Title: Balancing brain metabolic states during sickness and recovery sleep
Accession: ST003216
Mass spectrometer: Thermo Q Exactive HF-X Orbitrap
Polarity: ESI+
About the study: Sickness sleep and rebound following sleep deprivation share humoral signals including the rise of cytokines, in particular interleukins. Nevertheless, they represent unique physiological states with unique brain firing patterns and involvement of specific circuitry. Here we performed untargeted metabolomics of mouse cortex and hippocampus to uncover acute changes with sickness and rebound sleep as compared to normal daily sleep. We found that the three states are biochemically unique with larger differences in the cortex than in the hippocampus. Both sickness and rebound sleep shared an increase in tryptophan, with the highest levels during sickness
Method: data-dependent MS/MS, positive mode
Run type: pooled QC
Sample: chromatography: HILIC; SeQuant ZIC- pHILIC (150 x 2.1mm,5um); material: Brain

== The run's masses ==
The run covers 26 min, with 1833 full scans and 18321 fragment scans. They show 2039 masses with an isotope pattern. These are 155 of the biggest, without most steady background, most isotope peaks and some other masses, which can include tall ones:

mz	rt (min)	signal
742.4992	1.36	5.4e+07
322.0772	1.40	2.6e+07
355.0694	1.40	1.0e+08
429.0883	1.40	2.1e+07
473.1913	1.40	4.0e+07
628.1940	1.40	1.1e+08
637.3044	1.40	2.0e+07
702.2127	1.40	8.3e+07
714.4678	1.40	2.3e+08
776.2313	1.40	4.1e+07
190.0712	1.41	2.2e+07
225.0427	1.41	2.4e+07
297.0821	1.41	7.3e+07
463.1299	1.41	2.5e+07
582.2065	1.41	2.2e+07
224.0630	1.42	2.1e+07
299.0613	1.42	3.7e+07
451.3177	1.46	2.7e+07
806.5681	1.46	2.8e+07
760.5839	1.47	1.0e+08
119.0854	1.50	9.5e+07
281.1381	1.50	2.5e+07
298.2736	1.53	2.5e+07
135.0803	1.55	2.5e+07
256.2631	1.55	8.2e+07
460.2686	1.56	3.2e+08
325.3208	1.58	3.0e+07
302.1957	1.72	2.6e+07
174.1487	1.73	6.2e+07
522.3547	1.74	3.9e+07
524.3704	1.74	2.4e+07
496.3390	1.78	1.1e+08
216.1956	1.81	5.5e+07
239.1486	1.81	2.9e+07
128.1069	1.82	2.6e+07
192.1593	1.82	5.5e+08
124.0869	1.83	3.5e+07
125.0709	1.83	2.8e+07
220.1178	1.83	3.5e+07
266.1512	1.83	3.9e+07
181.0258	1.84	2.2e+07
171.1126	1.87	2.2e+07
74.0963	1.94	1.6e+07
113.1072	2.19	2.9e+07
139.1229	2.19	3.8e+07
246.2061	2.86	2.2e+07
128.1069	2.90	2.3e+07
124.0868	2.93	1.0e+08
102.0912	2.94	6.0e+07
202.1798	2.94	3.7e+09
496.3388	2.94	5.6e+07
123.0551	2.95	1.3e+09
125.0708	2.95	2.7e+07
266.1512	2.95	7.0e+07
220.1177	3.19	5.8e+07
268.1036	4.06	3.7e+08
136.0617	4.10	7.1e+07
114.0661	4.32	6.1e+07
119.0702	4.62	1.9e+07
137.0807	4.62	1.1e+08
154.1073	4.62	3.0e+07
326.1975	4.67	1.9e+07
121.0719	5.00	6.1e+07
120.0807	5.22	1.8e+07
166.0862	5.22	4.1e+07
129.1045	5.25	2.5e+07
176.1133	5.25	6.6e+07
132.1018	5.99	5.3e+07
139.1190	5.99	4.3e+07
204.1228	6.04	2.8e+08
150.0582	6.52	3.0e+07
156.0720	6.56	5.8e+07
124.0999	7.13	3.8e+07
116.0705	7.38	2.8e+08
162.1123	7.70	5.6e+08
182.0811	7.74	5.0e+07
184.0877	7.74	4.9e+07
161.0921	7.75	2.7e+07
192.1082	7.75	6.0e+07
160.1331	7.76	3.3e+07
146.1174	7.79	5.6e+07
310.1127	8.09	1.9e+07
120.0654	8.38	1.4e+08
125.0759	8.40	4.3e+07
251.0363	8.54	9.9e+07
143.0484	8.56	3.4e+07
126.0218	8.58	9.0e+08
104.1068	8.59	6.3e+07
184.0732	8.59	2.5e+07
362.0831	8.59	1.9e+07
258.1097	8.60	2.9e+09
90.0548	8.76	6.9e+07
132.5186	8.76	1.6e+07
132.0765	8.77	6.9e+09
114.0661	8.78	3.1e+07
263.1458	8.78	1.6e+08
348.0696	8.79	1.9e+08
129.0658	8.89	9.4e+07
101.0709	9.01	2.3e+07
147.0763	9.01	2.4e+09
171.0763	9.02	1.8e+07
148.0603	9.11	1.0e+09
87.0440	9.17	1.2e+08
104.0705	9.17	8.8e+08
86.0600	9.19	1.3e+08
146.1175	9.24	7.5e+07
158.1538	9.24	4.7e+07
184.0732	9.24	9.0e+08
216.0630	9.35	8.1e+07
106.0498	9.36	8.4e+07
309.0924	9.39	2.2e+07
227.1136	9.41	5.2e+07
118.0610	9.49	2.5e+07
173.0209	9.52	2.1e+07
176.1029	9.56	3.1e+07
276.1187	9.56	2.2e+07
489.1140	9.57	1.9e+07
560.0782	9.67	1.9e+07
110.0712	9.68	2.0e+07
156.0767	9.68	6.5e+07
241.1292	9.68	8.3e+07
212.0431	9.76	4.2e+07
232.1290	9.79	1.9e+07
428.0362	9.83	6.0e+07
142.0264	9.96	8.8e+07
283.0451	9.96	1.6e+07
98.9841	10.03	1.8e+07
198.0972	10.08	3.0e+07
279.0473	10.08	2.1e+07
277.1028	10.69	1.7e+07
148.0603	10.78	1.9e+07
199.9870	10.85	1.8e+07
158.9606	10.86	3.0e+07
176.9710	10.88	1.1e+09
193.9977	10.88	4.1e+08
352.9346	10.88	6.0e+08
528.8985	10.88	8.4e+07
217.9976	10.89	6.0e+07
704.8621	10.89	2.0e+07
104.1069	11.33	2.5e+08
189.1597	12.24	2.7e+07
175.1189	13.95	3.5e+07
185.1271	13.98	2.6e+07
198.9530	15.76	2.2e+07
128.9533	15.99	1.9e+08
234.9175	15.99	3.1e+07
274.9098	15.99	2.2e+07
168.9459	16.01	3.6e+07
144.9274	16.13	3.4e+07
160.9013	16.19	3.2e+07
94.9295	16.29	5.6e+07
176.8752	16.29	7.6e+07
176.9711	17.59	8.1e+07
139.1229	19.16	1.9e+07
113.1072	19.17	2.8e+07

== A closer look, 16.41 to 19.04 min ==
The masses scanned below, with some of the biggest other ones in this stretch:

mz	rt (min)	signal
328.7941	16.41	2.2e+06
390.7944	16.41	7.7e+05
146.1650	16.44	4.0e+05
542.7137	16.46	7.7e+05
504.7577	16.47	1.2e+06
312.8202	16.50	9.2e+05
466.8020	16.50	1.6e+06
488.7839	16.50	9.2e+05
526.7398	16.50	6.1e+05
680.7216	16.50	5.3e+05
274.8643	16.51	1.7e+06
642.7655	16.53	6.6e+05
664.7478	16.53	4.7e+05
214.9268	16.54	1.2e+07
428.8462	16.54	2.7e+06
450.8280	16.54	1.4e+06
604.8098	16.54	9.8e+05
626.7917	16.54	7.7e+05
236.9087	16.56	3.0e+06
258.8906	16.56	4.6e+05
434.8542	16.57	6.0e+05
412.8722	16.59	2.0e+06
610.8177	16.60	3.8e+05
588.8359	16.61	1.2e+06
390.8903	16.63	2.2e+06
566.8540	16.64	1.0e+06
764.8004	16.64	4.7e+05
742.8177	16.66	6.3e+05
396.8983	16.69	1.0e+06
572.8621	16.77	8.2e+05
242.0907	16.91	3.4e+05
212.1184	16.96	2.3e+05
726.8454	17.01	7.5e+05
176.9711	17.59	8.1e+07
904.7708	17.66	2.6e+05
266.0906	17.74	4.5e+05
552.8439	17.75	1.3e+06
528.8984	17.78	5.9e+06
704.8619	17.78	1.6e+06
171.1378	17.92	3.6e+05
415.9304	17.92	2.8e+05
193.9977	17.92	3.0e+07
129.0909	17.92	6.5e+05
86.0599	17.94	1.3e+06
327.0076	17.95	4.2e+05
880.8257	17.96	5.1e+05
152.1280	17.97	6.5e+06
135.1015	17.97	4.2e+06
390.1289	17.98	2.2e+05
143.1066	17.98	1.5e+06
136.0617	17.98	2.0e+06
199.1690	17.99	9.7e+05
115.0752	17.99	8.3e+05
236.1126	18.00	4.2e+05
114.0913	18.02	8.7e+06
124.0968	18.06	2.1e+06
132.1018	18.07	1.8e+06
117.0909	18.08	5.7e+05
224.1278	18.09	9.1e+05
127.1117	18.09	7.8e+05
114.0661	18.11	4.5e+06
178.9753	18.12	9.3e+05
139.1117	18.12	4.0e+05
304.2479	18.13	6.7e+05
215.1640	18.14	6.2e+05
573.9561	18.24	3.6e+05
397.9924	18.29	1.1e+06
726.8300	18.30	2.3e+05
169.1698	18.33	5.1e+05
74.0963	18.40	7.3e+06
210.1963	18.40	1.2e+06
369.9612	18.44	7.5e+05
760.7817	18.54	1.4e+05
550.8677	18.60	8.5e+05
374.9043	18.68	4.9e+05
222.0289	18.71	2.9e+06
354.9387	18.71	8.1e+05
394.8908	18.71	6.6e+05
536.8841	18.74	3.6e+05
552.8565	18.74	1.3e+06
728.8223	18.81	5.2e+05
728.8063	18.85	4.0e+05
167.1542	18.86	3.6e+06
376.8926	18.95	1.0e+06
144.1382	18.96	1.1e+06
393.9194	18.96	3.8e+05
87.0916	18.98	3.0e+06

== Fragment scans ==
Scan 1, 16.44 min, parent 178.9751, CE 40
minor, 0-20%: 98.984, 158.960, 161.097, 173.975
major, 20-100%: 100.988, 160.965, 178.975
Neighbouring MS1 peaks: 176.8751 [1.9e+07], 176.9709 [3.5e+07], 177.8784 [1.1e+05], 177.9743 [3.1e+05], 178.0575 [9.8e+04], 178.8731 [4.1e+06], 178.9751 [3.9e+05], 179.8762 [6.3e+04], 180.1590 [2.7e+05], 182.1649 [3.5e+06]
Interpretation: Likely inorganic or metal-containing ion. The spectrum may be mixed.

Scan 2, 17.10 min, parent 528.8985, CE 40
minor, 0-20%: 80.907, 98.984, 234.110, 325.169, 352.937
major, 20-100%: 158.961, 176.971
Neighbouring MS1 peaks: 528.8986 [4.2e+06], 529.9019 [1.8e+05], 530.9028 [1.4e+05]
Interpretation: Likely inorganic or metal-containing ion.

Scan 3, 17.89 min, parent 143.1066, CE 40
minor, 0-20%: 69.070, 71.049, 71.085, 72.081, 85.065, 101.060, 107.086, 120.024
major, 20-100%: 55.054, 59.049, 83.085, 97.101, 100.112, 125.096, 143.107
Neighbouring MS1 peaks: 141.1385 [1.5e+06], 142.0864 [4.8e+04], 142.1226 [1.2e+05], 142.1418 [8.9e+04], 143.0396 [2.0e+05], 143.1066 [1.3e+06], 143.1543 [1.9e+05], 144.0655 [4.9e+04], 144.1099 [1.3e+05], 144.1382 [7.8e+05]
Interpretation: C8H15O2+; most likely C8H14O2 as [M+H]+. No structure assigned.
Assigned peaks:
m/z 143.107 C8H15O2+ (precursor)
m/z 125.096 C8H13O+ (H2O lost)
m/z 107.086 C8H11+ (2 H2O lost)
m/z 101.060 C5H9O2+ (C3H6 lost)
m/z 97.101 C7H13+ (CH2O2 lost)
m/z 85.065 C5H9O+ (C3H6O lost)
m/z 83.085 C6H11+ (C2H4O2 lost)
m/z 71.085 C5H11+ (C3H4O2 lost)
m/z 71.049 C4H7O+ (C4H8O lost)
m/z 69.070 C5H9+ (C3H6O2 lost)
m/z 59.049 C3H7O+ (C5H8O lost)
m/z 55.054 C4H7+ (C4H8O2 lost)

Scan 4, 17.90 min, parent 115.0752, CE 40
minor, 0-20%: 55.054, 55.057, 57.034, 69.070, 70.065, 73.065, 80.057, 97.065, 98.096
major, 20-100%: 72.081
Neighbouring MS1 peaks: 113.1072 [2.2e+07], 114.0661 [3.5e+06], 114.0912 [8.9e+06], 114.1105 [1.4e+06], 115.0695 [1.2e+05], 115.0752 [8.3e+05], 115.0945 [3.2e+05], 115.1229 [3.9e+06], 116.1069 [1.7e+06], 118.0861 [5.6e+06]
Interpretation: C6H11O2+; most likely C6H10O2 as [M+H]+. No structure assigned. Much of the strong signal is not assigned to this ion. The spectrum may be mixed.

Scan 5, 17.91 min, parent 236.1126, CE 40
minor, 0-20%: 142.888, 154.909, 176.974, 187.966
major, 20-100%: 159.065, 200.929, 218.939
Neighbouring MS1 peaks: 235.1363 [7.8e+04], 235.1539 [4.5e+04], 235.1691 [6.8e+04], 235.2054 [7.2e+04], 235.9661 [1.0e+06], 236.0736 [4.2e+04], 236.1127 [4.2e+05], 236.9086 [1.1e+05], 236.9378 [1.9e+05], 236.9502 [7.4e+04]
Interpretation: Composition C9H18NO6+; not identified further. Much of the strong signal is not assigned to this ion. The spectrum may be mixed.

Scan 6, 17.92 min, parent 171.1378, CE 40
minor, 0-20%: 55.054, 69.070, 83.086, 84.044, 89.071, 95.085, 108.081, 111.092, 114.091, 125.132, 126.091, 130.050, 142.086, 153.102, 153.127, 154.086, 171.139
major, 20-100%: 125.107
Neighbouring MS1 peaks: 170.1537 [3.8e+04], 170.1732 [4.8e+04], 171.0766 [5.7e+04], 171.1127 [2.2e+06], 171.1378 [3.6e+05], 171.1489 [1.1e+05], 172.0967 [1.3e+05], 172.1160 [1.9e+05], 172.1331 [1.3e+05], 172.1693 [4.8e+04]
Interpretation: Tentative composition C10H19O2+. The spectrum may be mixed.

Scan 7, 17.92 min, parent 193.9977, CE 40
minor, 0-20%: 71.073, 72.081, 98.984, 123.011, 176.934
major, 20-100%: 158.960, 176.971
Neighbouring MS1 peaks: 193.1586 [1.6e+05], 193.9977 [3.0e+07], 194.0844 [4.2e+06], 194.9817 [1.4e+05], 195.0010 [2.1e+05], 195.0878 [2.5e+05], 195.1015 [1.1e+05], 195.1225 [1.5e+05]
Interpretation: [M+NH4]+ of CH6O6P2, probably Medronic acid, O=P(O)(O)CP(=O)(O)O. Class: Organic phosphonic acids and derivatives.
Assigned peaks:
m/z 176.971 CH7O6P2+ (NH3 lost)
m/z 158.960 CH5O5P2+ (H2O + NH3 lost)
Chance of each structure for CH6O6P2 [M+NH4]+:
Medronic acid, O=P(O)(O)CP(=O)(O)O 80%
something else 20%

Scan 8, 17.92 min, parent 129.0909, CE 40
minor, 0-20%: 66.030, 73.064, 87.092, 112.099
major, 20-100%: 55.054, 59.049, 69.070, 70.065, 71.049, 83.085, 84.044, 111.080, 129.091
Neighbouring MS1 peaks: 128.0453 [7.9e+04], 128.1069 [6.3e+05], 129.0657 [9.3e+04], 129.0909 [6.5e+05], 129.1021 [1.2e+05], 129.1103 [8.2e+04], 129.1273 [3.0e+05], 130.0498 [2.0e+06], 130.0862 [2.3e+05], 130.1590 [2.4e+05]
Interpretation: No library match. No formula scored well. Mass differences fit H2O to 111.080, CH2O2 to 83.085, C2H4O2 to 69.070. Fragments with one fitting formula: 111.080 C7H11O+, 87.092 C4H11N2+, 84.044 C4H6NO+, 83.085 C6H11+, 73.064 C4H9O+, 71.049 C4H7O+, 70.065 C4H8N+, 69.070 C5H9+, 59.049 C3H7O+, 55.054 C4H7+. Possible markers: 84.044 (glutamate or glutamine fragment), 70.065 (proline immonium). The spectrum may be mixed.

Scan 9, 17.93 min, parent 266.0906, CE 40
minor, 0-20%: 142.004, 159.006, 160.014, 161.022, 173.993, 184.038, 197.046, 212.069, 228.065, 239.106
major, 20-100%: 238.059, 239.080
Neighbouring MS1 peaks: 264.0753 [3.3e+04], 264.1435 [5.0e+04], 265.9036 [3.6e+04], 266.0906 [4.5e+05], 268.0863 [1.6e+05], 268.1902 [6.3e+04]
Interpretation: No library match. No formula scored well. Mass differences fit HCN to 239.080, C2H4 to 238.059.

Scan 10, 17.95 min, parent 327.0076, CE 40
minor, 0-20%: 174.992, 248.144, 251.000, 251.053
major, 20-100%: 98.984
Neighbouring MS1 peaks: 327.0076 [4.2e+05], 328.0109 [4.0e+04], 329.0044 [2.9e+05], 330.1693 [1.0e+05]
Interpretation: Tentative composition C9H19Cl3O4P+.
Chance of each structure for C9H18Cl3O4P [M+H]+:
Tris(2-chloropropyl) phosphate, CC(Cl)COP(=O)(OCC(C)Cl)OCC(C)Cl 19%
Tris(1-chloro-2-propyl)phosphate, CC(CCl)OP(=O)(OC(C)CCl)OC(C)CCl 17%
bis(1-chloropropan-2-yl) 2-chloropropyl phosphate, CC(Cl)COP(=O)(OC(C)CCl)OC(C)CCl 6%
1-chloropropan-2-yl bis(2-chloropropyl) phosphate, CC(Cl)COP(=O)(OCC(C)Cl)OC(C)CCl 4%
Tris(3-chloropropyl) phosphate, O=P(OCCCCl)(OCCCCl)OCCCCl 4%
something else 50%

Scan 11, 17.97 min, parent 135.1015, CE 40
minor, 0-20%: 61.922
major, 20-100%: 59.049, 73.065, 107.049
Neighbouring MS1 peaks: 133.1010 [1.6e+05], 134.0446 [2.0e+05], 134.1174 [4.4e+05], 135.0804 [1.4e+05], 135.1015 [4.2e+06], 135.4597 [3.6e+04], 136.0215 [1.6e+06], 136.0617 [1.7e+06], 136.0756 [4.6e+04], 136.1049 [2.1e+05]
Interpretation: C6H15O3+; most likely C6H14O3 as [M+H]+. No structure assigned.
Assigned peaks:
m/z 73.065 C4H9O+ (C2H6O2 lost)
m/z 59.049 C3H7O+ (C3H8O2 lost)

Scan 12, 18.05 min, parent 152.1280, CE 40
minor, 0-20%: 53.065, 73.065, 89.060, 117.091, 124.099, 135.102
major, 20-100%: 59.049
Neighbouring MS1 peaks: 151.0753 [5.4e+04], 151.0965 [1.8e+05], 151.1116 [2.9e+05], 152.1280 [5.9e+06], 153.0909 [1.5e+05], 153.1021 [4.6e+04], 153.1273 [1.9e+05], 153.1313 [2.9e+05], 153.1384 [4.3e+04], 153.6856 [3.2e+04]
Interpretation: C6H18NO3+; most likely C6H14O3 as [M+NH4]+. No structure assigned.
Assigned peaks:
m/z 135.102 C6H15O3+ (NH3 lost)
m/z 117.091 C6H13O2+ (H2O + NH3 lost)
m/z 73.065 C4H9O+
m/z 59.049 C3H7O+

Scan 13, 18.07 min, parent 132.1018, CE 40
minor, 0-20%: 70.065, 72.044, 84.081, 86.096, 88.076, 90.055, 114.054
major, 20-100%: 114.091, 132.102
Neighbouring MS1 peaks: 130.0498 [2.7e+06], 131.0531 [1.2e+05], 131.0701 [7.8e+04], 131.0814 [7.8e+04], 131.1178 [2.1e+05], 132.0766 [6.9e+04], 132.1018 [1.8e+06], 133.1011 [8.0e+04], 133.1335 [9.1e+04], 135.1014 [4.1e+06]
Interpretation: [M+H]+ of C6H13NO2. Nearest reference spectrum 4-(2-Hydroxyethyl)morpholine, OCCN1CCOCC1; the fit is partial, so an isomer is as likely.
Assigned peaks:
m/z 132.102 C6H14NO2+ (precursor)
m/z 114.091 C6H12NO+ (H2O lost)
m/z 88.076 C4H10NO+ (C2H4O lost)
m/z 86.096 C5H12N+ (CH2O2 lost)
m/z 84.081 C5H10N+ (CH4O2 lost)
m/z 70.065 C4H8N+ (C2H6O2 lost)

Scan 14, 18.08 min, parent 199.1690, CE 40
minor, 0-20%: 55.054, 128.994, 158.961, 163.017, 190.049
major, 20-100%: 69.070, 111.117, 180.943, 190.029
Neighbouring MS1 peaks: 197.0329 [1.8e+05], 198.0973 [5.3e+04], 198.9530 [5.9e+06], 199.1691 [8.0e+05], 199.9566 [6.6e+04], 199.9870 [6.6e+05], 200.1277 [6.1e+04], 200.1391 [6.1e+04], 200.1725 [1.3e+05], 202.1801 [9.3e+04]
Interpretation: Composition C12H23O2+; not identified further. May be an in-source fragment.
Assigned peaks:
m/z 111.117 C8H15+ (C4H8O2 lost)
m/z 69.070 C5H9+ (C7H14O2 lost)
m/z 55.054 C4H7+ (C8H16O2 lost)

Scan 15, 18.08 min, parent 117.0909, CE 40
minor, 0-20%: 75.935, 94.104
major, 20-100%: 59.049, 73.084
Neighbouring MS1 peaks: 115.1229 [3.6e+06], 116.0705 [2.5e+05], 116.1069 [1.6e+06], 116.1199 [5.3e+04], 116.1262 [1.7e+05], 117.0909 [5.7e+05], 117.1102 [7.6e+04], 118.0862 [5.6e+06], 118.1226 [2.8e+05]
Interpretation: Composition C6H13O2+; not identified further.
Assigned peaks:
m/z 59.049 C3H7O+ (C3H6O lost)

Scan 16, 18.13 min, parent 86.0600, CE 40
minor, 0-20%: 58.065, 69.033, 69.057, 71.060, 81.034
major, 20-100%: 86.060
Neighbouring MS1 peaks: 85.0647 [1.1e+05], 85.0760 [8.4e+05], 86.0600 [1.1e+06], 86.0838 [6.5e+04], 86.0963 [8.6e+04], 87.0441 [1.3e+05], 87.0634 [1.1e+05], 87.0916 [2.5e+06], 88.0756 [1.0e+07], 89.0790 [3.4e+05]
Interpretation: Composition C4H8NO+; not identified further.
Assigned peaks:
m/z 86.060 C4H8NO+ (precursor)
m/z 69.033 C4H5O+ (NH3 lost)
m/z 58.065 C3H8N+ (CO lost)

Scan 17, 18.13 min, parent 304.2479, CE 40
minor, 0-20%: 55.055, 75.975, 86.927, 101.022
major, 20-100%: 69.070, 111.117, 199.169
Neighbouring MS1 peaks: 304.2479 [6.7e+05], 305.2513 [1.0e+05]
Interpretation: Composition C16H34NO4+; not identified further.
Assigned peaks:
m/z 199.169 C12H23O2+ (C4H11NO2 lost)
m/z 111.117 C8H15+ (C8H19NO4 lost)
m/z 69.070 C5H9+
m/z 55.055 C4H7+

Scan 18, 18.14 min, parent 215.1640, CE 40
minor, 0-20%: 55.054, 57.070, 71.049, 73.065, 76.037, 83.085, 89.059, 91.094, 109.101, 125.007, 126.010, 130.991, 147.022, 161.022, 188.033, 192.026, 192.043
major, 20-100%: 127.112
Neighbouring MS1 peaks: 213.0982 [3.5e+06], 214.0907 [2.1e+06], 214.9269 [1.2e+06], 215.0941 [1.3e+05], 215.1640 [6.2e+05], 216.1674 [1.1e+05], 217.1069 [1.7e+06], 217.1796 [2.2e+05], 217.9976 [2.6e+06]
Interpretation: Composition C12H23O3+; not identified further.
Assigned peaks:
m/z 127.112 C8H15O+ (C4H8O2 lost)
m/z 109.101 C8H13+ (C4H10O3 lost)
m/z 83.085 C6H11+ (C6H12O3 lost)
m/z 73.065 C4H9O+ (C8H14O2 lost)
m/z 71.049 C4H7O+ (C8H16O2 lost)
m/z 57.070 C4H9+ (C8H14O3 lost)
m/z 55.054 C4H7+ (C8H16O3 lost)

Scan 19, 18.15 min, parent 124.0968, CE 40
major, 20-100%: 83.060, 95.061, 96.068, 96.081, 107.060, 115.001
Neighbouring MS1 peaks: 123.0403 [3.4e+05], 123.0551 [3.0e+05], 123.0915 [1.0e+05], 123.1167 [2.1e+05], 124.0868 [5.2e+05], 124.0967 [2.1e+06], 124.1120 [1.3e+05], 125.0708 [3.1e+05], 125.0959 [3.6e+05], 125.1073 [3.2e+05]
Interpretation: Composition C4H14NO3+; not identified further. Another ion of the same compound would help confirm this.

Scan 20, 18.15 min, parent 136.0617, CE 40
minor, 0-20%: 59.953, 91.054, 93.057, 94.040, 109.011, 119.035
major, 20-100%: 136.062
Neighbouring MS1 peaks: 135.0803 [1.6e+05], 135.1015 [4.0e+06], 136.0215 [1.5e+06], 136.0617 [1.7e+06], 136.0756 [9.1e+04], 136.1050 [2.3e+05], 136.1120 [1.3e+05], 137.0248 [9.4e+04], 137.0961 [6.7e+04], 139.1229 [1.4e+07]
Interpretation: Composition C5H6N5+; not identified further. Class: Imidazopyrimidines.
Assigned peaks:
m/z 136.062 C5H6N5+ (precursor)
m/z 119.035 C5H3N4+ (NH3 lost)
m/z 94.040 C4H4N3+ (CH2N2 lost)

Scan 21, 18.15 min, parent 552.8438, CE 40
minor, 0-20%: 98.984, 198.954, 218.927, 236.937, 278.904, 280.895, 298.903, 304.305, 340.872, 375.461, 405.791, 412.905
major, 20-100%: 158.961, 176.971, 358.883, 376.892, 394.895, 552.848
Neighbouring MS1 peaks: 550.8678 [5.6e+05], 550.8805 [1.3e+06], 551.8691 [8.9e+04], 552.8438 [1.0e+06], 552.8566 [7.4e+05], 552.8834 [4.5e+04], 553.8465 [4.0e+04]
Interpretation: Likely inorganic or metal-containing ion.

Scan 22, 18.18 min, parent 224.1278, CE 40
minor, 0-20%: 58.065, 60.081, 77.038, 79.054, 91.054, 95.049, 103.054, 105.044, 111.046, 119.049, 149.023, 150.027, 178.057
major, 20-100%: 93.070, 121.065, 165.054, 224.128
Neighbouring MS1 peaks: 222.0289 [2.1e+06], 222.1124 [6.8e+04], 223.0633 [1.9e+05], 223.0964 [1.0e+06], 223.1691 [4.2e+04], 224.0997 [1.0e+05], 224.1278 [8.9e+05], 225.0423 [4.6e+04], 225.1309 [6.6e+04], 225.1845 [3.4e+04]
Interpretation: Composition C12H18NO3+; not identified further.
Assigned peaks:
m/z 224.128 C12H18NO3+ (precursor)
m/z 165.054 C9H9O3+ (C3H9N lost)
m/z 121.065 C8H9O+ (C4H9NO2 lost)
m/z 119.049 C8H7O+ (C4H11NO2 lost)
m/z 103.054 C8H7+ (C4H11NO3 lost)
m/z 95.049 C6H7O+ (C6H11NO2 lost)
m/z 93.070 C7H9+ (C5H9NO3 lost)
m/z 91.054 C7H7+ (C5H11NO3 lost)
m/z 79.054 C6H7+ (C6H11NO3 lost)
m/z 77.038 C6H5+ (C6H13NO3 lost)
m/z 60.081 C3H10N+ (C9H8O3 lost)
m/z 58.065 C3H8N+ (C9H10O3 lost)
Chance of each structure for C12H18NO3 [M]+:
tyrosine betaine, C[N+](C)(C)C(Cc1ccc(O)cc1)C(=O)O 10%
C[N+](C)(C)CC(OC(=O)O)c1ccccc1 (in silico) 5%
something else 85%

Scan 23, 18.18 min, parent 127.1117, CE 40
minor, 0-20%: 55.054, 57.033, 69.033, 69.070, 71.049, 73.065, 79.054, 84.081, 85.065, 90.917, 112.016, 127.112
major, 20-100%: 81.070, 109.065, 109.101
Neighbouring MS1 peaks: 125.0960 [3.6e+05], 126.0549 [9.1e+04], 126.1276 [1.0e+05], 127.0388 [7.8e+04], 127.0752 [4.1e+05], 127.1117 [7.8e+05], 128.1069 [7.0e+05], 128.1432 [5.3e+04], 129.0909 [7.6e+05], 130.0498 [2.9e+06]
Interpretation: Composition C8H15O+; not identified further.
Assigned peaks:
m/z 127.112 C8H15O+ (precursor)
m/z 109.101 C8H13+ (H2O lost)
m/z 85.065 C5H9O+ (C3H6 lost)
m/z 81.070 C6H9+ (C2H6O lost)
m/z 79.054 C6H7+
m/z 73.065 C4H9O+ (C4H6 lost)
m/z 71.049 C4H7O+ (C4H8 lost)
m/z 69.070 C5H9+ (C3H6O lost)
m/z 69.033 C4H5O+ (C4H10 lost)
m/z 57.033 C3H5O+ (C5H10 lost)
m/z 55.054 C4H7+ (C4H8O lost)

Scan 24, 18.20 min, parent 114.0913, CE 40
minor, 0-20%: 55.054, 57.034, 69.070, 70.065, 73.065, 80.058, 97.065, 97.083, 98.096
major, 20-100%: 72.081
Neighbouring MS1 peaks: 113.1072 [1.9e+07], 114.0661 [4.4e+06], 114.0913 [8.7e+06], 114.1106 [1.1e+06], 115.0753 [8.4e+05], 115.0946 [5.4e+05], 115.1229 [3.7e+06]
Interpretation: Composition C6H12NO+; not identified further.
Assigned peaks:
m/z 97.065 C6H9O+ (NH3 lost)
m/z 72.081 C4H10N+ (C2H2O lost)
m/z 69.070 C5H9+ (CH3NO lost)
m/z 55.054 C4H7+ (C2H5NO lost)

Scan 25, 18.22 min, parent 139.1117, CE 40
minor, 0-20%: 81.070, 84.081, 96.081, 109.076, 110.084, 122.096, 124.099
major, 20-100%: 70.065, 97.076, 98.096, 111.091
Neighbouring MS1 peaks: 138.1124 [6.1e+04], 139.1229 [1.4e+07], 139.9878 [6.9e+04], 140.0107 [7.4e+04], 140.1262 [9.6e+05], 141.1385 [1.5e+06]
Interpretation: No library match. No formula scored well. Fragments with one fitting formula: 111.091 C6H11N2+, 109.076 C6H9N2+, 98.096 C6H12N+, 97.076 C5H9N2+, 96.081 C6H10N+, 84.081 C5H10N+, 81.070 C6H9+, 70.065 C4H8N+. Possible markers: 70.065 (proline immonium). The spectrum may be mixed.

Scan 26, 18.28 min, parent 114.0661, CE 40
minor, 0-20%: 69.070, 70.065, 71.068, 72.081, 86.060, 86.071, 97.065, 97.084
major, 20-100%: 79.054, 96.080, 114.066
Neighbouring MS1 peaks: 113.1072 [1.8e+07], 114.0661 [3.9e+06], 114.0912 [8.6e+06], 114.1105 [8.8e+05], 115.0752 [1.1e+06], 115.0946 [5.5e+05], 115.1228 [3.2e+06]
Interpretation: C4H8N3O+; most likely C4H7N3O as [M+H]+. No structure assigned. The spectrum may be mixed.

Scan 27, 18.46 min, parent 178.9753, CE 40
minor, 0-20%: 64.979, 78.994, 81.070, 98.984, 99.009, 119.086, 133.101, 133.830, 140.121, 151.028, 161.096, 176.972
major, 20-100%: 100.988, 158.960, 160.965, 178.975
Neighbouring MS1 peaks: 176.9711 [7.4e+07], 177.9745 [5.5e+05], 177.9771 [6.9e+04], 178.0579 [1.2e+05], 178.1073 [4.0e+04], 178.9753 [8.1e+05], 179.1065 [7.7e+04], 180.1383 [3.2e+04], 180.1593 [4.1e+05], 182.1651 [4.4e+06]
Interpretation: Likely inorganic or metal-containing ion.

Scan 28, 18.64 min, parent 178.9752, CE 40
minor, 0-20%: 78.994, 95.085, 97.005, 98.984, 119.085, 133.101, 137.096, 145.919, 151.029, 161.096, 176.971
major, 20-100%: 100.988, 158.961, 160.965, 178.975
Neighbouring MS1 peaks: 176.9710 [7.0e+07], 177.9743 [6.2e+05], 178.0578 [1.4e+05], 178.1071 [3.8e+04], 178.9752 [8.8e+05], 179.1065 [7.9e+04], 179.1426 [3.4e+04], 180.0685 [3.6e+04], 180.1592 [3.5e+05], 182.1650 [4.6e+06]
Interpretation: Likely inorganic or metal-containing ion.

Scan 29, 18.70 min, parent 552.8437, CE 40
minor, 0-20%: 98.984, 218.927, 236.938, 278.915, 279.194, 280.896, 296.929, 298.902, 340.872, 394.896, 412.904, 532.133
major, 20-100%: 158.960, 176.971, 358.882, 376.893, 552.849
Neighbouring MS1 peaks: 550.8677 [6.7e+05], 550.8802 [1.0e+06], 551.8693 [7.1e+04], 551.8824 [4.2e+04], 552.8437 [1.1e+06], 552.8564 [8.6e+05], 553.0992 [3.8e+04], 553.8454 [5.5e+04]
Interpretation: Likely inorganic or metal-containing ion.

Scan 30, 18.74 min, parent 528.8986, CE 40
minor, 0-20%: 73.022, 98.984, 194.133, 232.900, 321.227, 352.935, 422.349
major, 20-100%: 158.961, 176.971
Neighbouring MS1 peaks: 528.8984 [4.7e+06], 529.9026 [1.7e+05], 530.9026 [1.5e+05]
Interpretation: Likely inorganic or metal-containing ion.

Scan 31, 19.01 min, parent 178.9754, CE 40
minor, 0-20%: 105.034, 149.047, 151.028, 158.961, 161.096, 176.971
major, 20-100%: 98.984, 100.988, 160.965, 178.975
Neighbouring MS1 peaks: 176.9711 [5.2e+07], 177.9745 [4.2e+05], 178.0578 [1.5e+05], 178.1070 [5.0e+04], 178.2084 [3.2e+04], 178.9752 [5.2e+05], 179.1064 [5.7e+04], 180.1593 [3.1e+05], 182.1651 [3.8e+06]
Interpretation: Likely inorganic or metal-containing ion.

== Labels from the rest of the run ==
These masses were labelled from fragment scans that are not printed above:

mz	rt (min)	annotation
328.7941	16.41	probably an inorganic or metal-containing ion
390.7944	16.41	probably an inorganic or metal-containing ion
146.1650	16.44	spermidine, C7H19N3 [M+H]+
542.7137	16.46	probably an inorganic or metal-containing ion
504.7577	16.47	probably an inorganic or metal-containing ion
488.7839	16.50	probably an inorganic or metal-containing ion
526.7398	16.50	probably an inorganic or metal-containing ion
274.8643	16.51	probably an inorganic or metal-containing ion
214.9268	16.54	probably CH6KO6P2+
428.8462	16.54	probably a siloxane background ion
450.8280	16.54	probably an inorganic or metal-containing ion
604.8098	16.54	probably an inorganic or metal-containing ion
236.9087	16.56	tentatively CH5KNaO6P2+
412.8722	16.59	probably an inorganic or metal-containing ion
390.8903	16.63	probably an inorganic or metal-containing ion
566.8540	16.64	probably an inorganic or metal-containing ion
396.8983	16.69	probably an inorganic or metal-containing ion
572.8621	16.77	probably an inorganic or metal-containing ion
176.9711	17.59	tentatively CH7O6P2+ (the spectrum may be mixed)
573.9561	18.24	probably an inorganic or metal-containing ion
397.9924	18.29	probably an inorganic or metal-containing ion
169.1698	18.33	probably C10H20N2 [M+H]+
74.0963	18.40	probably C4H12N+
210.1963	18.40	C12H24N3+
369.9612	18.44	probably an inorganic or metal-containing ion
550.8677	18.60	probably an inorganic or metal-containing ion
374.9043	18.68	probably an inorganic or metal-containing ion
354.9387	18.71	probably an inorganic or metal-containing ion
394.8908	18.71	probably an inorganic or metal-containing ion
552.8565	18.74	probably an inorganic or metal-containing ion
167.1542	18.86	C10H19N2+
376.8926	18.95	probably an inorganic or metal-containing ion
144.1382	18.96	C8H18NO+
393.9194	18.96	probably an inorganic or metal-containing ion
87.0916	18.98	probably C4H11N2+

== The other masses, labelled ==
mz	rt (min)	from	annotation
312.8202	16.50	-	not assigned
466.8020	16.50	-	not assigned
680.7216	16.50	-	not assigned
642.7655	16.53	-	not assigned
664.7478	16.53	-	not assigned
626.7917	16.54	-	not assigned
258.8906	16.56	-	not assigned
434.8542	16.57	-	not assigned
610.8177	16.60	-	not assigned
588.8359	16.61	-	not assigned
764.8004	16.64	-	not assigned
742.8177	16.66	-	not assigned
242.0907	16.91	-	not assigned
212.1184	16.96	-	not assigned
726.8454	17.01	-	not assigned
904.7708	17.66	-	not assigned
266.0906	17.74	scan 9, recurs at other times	not assigned (perhaps background, or a peak's tail)
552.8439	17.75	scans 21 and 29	probably an inorganic or metal-containing ion
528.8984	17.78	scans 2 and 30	probably an inorganic or metal-containing ion
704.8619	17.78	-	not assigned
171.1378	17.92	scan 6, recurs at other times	tentatively C10H19O2+ (the spectrum may be mixed) (perhaps background, or a peak's tail)
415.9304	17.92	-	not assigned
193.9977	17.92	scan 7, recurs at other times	likely Medronic acid, CH6O6P2 [M+NH4]+ (perhaps background, or a peak's tail)
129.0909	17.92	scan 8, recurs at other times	not assigned (perhaps background, or a peak's tail)
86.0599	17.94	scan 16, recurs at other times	C4H8NO+ (perhaps background, or a peak's tail)
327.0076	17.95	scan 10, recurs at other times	tentatively C9H19Cl3O4P+ (perhaps background, or a peak's tail)
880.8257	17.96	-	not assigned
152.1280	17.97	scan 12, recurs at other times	probably C6H14O3 [M+NH4]+ (perhaps background, or a peak's tail)
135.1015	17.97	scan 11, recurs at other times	probably C6H14O3 [M+H]+ (perhaps background, or a peak's tail)
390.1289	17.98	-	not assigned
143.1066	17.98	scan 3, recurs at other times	probably C8H14O2 [M+H]+ (perhaps background, or a peak's tail)
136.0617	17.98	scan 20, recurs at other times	C5H6N5+ (perhaps background, or a peak's tail)
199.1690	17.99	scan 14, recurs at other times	C12H23O2+ (perhaps background, or a peak's tail)
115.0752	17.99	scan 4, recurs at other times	probably C6H10O2 [M+H]+ (the spectrum may be mixed) (perhaps background, or a peak's tail)
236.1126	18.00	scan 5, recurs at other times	probably C9H18NO6+ (the spectrum may be mixed) (perhaps background, or a peak's tail)
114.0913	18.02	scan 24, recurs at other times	C6H12NO+ (perhaps background, or a peak's tail)
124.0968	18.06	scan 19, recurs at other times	probably C4H14NO3+ (perhaps background, or a peak's tail)
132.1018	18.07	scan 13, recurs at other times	tentatively 4-(2-Hydroxyethyl)morpholine or an isomer, C6H13NO2 [M+H]+, usually a lab contaminant (perhaps background, or a peak's tail)
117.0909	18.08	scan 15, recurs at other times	C6H13O2+ (perhaps background, or a peak's tail)
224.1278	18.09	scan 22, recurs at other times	C12H18NO3+ (perhaps background, or a peak's tail)
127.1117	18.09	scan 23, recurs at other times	C8H15O+ (perhaps background, or a peak's tail)
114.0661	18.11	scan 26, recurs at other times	probably C4H7N3O [M+H]+ (the spectrum may be mixed) (perhaps background, or a peak's tail)
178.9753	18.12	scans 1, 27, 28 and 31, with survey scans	probably an isotope peak of 176.9711
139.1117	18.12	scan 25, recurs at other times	not assigned (perhaps background, or a peak's tail)
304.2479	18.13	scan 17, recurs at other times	C16H34NO4+ (perhaps background, or a peak's tail)
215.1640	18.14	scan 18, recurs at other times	C12H23O3+ (perhaps background, or a peak's tail)
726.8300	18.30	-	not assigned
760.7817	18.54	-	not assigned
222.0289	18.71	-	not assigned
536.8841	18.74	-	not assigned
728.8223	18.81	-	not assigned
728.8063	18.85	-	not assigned